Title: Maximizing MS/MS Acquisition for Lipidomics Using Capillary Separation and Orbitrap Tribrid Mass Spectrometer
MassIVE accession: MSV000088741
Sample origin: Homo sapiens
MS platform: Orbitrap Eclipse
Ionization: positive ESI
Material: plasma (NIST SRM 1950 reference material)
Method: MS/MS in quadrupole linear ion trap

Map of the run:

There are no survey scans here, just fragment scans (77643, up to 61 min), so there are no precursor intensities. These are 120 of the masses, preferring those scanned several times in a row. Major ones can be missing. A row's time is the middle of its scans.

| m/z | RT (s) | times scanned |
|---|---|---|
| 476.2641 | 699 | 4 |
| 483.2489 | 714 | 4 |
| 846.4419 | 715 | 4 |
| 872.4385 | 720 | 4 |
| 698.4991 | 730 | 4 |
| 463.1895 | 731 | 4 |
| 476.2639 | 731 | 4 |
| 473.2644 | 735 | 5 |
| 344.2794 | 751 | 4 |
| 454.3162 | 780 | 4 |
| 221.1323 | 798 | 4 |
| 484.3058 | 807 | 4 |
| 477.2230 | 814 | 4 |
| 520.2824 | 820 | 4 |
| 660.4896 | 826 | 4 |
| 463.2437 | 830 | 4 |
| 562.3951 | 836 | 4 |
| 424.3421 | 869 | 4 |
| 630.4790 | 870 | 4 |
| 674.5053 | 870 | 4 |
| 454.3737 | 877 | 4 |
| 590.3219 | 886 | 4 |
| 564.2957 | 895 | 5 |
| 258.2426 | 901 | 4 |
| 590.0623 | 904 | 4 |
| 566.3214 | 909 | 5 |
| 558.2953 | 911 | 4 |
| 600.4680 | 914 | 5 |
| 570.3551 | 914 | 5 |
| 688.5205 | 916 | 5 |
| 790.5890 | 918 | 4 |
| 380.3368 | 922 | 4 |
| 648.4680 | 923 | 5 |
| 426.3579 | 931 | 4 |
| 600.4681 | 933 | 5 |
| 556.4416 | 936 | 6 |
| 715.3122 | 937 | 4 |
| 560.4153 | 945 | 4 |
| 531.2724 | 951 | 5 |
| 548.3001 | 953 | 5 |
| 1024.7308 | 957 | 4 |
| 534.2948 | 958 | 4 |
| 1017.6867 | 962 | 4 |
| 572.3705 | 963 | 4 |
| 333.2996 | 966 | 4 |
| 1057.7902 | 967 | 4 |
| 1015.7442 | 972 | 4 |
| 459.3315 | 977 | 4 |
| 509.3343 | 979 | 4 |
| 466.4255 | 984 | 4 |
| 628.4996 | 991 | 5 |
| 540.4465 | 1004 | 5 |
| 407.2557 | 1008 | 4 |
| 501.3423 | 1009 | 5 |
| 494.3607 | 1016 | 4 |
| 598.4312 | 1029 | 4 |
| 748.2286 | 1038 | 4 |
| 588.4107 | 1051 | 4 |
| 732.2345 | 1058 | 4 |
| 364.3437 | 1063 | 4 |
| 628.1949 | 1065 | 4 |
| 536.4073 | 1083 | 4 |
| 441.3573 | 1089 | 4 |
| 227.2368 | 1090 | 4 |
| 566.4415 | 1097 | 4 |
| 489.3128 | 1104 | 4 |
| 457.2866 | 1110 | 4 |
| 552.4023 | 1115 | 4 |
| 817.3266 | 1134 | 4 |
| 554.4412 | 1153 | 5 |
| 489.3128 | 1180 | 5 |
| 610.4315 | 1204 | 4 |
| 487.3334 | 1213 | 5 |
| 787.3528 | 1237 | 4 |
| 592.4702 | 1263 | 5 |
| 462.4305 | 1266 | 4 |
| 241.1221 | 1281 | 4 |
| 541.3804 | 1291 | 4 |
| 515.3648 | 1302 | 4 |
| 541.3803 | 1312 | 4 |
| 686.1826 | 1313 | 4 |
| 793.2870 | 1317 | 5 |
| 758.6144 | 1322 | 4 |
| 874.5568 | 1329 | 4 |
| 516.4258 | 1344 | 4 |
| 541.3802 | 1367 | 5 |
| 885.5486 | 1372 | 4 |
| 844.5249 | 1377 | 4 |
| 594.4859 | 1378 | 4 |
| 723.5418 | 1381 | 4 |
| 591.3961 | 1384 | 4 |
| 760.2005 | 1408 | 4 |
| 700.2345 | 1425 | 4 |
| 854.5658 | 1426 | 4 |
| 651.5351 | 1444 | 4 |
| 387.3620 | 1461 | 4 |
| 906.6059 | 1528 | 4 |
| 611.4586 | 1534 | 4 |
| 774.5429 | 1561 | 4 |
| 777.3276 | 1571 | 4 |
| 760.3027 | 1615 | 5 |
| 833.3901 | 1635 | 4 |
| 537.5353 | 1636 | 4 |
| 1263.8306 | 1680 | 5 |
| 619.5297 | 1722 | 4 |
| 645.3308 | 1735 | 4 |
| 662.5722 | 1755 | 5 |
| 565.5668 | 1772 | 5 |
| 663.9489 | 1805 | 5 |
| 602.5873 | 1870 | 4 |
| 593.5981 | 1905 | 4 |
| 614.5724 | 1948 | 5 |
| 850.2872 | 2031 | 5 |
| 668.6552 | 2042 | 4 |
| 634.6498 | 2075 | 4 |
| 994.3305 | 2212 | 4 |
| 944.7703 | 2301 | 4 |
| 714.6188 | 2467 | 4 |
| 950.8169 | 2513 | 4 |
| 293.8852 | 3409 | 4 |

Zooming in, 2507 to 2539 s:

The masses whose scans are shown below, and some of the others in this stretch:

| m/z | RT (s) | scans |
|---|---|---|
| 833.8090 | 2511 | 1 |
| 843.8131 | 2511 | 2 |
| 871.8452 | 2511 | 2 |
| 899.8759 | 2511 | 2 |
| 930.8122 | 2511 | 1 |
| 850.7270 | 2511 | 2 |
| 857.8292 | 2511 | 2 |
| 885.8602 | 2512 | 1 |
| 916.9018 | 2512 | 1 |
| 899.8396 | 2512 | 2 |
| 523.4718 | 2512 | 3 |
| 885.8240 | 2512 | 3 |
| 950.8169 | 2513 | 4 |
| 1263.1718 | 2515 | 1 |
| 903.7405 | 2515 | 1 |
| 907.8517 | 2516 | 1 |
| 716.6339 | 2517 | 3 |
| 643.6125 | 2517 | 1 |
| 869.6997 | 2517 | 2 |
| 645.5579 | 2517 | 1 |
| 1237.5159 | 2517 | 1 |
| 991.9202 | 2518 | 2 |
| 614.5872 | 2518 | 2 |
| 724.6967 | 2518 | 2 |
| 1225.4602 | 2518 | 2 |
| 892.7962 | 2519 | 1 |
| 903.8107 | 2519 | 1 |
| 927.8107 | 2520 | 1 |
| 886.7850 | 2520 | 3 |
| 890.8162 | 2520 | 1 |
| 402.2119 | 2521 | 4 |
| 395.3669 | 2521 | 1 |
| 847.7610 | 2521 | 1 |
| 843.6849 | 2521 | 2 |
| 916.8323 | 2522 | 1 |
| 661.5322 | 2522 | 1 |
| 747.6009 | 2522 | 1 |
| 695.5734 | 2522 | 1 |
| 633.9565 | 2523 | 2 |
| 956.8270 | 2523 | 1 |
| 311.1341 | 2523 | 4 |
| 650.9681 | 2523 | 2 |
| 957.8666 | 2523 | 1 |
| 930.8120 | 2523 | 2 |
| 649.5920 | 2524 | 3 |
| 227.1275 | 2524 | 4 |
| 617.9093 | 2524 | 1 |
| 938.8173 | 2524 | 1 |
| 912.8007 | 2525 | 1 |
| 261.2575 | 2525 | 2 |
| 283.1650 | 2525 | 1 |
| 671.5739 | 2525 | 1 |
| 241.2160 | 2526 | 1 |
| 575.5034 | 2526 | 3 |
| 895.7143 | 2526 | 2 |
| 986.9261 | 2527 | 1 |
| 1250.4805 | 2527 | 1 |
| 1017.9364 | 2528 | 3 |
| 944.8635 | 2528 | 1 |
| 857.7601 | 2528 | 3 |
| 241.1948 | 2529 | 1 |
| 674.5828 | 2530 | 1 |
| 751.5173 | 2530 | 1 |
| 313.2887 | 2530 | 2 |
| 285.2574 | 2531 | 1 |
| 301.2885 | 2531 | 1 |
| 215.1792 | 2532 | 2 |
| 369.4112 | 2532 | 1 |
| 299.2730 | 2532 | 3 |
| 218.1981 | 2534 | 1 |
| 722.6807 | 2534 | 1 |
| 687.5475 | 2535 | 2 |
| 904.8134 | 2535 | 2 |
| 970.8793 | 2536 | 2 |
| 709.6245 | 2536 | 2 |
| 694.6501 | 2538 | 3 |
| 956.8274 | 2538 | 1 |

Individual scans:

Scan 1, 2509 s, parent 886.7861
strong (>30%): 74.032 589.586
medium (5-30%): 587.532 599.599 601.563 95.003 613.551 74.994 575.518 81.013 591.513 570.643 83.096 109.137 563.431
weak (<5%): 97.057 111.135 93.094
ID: Best ion formula, uncertain: C56H104NO6+. Some main peaks are unassigned, so the spectrum may be mixed.

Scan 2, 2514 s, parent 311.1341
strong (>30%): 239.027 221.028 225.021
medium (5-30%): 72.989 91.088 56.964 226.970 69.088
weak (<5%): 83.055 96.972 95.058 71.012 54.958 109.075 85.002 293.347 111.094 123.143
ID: Reads as siloxane background ion. This scan alone may not settle the call.

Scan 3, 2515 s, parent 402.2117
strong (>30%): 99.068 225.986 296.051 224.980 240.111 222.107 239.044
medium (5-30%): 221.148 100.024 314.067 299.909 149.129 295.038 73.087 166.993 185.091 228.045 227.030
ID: Reads as siloxane background ion. This scan alone may not settle the call.

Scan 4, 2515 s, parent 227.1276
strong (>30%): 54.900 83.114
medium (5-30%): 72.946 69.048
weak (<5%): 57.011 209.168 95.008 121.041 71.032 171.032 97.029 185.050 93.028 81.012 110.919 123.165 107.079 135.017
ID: Ion formula C12H19O4+; adduct and structure open. This scan alone may not settle the call. Some main peaks are unassigned, so the spectrum may be mixed.

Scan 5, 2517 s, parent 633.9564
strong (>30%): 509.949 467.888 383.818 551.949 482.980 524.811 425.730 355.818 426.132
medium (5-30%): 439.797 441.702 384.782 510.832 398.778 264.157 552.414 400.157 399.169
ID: Reads as inorganic or metal-containing ion.

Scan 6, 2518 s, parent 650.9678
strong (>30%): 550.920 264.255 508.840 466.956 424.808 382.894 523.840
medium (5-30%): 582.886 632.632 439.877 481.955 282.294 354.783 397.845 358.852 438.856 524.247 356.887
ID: Reads as inorganic or metal-containing ion.

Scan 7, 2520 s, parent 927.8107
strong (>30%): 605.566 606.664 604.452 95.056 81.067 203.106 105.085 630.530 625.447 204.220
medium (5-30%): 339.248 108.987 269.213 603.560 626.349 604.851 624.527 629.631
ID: Best ion formula, uncertain: C58H107N2O6+. Another ion of the same compound would help confirm this.

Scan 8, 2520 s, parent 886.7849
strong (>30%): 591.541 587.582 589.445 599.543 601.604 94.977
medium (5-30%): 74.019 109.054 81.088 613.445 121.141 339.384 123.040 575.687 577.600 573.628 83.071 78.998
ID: Best ion formula, uncertain: C56H104NO6+.

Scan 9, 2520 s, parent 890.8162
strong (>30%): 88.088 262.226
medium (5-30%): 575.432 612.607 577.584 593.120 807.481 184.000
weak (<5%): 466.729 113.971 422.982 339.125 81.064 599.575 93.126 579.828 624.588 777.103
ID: Best ion formula, uncertain: C56H108NO6+.
Annotated peaks:
  612.607 C42H78NO+

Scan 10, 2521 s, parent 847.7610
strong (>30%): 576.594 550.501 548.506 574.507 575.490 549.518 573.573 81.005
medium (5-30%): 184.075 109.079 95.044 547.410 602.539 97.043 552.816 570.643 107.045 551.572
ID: Best ion formula, uncertain: C53H100NO6+. What was isolated is the M+1 isotope of that ion.

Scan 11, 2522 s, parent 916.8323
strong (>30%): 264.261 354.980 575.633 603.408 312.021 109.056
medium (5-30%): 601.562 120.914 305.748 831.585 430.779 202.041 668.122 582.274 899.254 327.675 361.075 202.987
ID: Best ion formula, uncertain: C58H110NO6+. Some main peaks are unassigned, so the spectrum may be mixed.

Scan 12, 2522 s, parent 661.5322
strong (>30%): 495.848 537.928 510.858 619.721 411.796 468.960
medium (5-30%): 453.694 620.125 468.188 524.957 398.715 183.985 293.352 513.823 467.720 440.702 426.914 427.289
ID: Reads as inorganic or metal-containing ion.

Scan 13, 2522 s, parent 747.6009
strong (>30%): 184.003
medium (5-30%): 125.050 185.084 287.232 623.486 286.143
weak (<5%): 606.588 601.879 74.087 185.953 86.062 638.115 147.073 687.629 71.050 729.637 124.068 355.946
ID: Best ion formula, uncertain: C41H84N2O7P+.

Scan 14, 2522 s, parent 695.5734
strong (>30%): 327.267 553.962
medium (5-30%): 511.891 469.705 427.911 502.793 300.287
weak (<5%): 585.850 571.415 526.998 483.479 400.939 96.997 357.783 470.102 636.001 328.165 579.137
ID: Probably CE 20:4, C47H76O2, as [M+Na]+. Another ion of the same compound would help confirm this.
Annotated peaks:
  327.267 C23H35O+

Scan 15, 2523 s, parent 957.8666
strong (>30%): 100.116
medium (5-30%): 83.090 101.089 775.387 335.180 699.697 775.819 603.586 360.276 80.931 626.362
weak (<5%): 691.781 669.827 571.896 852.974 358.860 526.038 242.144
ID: Best ion formula, uncertain: C61H114NO6+. What was isolated is the M+1 isotope of that ion.

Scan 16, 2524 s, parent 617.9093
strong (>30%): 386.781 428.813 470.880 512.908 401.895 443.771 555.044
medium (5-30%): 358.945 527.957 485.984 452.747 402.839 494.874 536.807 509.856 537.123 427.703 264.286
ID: Reads as inorganic or metal-containing ion.

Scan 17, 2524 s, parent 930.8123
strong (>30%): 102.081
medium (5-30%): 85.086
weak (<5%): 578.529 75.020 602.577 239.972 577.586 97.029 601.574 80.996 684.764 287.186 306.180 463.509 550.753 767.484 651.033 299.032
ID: Best ion formula, uncertain: C58H108NO7+. Another ion of the same compound would help confirm this. Some main peaks are unassigned, so the spectrum may be mixed.

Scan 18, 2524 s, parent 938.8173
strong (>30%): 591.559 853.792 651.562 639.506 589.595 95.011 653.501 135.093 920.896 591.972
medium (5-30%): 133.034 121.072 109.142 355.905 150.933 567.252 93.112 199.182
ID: Best ion formula, uncertain: C60H108NO6+. Some main peaks are unassigned, so the spectrum may be mixed.

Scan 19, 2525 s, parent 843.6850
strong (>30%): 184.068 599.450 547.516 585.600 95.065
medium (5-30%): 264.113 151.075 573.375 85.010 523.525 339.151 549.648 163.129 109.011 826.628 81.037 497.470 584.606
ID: Best ion formula, uncertain: C51H96KO6+. Another ion of the same compound would help confirm this. Some main peaks are unassigned, so the spectrum may be mixed.

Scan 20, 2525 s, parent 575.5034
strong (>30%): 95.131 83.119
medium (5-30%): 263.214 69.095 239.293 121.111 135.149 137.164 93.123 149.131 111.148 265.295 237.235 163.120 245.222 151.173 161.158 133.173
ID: Ion formula C37H67O4+; adduct and structure open. This scan alone may not settle the call.

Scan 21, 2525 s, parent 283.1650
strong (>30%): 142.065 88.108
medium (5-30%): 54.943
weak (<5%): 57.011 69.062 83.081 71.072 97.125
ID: Best ion formula, uncertain: C14H23N2O4+. This scan alone may not settle the call.
Annotated peaks:
  142.065 C10H8N+
Chance of each structure for C7H11NO2 [2M+H]+:
  1-morpholin-4-ylprop-2-en-1-one, C=CC(=O)N1CCOCC1 0.24
  other 0.76

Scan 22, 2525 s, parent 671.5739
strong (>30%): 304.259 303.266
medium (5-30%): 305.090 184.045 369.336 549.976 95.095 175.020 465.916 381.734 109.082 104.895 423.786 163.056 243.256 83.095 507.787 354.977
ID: Ion formula C45H76NaO2+; adduct and structure open. This scan alone may not settle the call. Some main peaks are unassigned, so the spectrum may be mixed.

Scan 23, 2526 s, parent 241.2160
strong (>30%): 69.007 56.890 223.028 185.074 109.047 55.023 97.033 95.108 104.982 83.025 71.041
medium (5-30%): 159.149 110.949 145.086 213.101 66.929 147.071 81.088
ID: No confident match or formula.

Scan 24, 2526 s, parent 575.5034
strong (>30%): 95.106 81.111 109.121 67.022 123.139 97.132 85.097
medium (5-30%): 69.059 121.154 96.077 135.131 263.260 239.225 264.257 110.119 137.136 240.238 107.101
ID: Ion formula C37H67O4+; adduct and structure open. This scan alone may not settle the call. Some main peaks are unassigned, so the spectrum may be mixed.

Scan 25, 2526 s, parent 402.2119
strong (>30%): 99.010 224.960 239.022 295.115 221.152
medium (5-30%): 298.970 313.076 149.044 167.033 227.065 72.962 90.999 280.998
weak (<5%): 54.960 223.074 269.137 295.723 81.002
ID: Reads as siloxane background ion. This scan alone may not settle the call.

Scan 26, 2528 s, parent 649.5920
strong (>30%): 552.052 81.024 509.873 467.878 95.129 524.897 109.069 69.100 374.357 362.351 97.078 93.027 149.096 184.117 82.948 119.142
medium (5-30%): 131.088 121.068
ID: Ion formula C45H77O2+; adduct and structure open. This scan alone may not settle the call. Some main peaks are unassigned, so the spectrum may be mixed.

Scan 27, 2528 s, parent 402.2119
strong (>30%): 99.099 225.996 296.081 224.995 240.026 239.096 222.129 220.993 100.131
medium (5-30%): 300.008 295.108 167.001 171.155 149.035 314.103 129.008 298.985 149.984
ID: Reads as siloxane background ion. This scan alone may not settle the call.

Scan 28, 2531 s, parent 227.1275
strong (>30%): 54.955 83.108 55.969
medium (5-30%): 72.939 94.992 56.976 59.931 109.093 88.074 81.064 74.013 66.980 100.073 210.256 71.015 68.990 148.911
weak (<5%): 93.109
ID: Best ion formula, uncertain: C12H19O4+. This scan alone may not settle the call. Some main peaks are unassigned, so the spectrum may be mixed.

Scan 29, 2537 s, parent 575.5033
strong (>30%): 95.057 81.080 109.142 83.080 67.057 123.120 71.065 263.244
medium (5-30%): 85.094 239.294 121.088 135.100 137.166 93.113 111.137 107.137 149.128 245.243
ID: Ion formula C37H67O4+; adduct and structure open. This scan alone may not settle the call.

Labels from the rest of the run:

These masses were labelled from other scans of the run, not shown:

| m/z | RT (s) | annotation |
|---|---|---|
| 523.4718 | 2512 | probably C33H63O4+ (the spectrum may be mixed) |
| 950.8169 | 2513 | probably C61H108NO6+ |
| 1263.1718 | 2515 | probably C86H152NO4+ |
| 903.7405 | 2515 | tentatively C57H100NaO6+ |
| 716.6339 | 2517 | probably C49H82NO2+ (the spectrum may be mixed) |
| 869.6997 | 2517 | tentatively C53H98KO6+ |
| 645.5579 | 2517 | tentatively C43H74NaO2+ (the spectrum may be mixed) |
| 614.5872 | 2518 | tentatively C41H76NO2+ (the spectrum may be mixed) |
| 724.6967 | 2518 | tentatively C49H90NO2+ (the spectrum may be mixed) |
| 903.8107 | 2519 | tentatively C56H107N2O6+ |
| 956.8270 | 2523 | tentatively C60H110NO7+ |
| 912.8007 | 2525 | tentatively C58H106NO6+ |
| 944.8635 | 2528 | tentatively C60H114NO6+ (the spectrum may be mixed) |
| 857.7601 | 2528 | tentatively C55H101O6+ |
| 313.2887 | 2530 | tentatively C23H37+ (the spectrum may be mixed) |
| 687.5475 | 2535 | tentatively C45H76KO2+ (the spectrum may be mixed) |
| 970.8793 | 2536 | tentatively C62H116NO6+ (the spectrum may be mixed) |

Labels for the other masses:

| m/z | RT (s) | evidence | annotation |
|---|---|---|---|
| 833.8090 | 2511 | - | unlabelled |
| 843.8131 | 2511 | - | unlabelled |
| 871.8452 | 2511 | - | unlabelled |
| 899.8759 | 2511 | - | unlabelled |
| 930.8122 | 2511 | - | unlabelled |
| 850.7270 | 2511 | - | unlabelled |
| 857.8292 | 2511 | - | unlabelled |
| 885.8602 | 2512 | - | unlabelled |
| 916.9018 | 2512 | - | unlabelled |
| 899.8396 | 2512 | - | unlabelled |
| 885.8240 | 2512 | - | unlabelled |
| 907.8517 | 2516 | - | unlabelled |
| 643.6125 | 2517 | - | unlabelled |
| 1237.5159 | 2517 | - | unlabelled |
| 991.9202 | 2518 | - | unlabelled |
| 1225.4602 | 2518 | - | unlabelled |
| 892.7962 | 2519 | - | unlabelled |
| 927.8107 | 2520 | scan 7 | tentatively C58H107N2O6+ |
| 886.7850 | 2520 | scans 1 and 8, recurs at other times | tentatively C56H104NO6+ (the spectrum may be mixed) (perhaps background, or a peak's tail) |
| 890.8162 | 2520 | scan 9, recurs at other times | tentatively C56H108NO6+ (perhaps background, or a peak's tail) |
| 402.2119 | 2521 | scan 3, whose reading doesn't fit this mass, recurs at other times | unlabelled (perhaps background, or a peak's tail) |
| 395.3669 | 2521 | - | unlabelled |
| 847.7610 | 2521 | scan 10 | perhaps an isotope peak of C53H100NO6+ |
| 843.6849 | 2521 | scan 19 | tentatively C51H96KO6+ (the spectrum may be mixed) |
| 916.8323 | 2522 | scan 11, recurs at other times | tentatively C58H110NO6+ (the spectrum may be mixed) (perhaps background, or a peak's tail) |
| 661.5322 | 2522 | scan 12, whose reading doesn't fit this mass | unlabelled |
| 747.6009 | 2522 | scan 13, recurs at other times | tentatively C41H84N2O7P+ (perhaps background, or a peak's tail) |
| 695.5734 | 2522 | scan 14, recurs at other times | likely CE 20:4, C47H76O2 [M+Na]+ (perhaps background, or a peak's tail) |
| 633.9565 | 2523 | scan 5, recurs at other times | probably an inorganic or metal-containing ion (perhaps background, or a peak's tail) |
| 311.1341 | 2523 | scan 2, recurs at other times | probably a siloxane background ion (perhaps background, or a peak's tail) |
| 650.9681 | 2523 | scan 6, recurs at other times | probably an inorganic or metal-containing ion (perhaps background, or a peak's tail) |
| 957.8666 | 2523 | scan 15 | perhaps an isotope peak of C61H114NO6+ |
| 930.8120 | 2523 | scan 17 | tentatively C58H108NO7+ (the spectrum may be mixed) |
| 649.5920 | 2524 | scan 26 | probably C45H77O2+ (the spectrum may be mixed) |
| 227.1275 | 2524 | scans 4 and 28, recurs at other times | probably C12H19O4+ (the spectrum may be mixed) (perhaps background, or a peak's tail) |
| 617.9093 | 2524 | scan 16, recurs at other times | probably an inorganic or metal-containing ion (perhaps background, or a peak's tail) |
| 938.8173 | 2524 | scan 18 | tentatively C60H108NO6+ (the spectrum may be mixed) |
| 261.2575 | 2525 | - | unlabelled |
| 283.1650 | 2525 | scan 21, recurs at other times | tentatively C14H23N2O4+ (perhaps background, or a peak's tail) |
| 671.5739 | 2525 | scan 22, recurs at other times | probably C45H76NaO2+ (the spectrum may be mixed) (perhaps background, or a peak's tail) |
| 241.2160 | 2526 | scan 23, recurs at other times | unlabelled (perhaps background, or a peak's tail) |
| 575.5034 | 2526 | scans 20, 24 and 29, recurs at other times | probably C37H67O4+ (perhaps background, or a peak's tail) |
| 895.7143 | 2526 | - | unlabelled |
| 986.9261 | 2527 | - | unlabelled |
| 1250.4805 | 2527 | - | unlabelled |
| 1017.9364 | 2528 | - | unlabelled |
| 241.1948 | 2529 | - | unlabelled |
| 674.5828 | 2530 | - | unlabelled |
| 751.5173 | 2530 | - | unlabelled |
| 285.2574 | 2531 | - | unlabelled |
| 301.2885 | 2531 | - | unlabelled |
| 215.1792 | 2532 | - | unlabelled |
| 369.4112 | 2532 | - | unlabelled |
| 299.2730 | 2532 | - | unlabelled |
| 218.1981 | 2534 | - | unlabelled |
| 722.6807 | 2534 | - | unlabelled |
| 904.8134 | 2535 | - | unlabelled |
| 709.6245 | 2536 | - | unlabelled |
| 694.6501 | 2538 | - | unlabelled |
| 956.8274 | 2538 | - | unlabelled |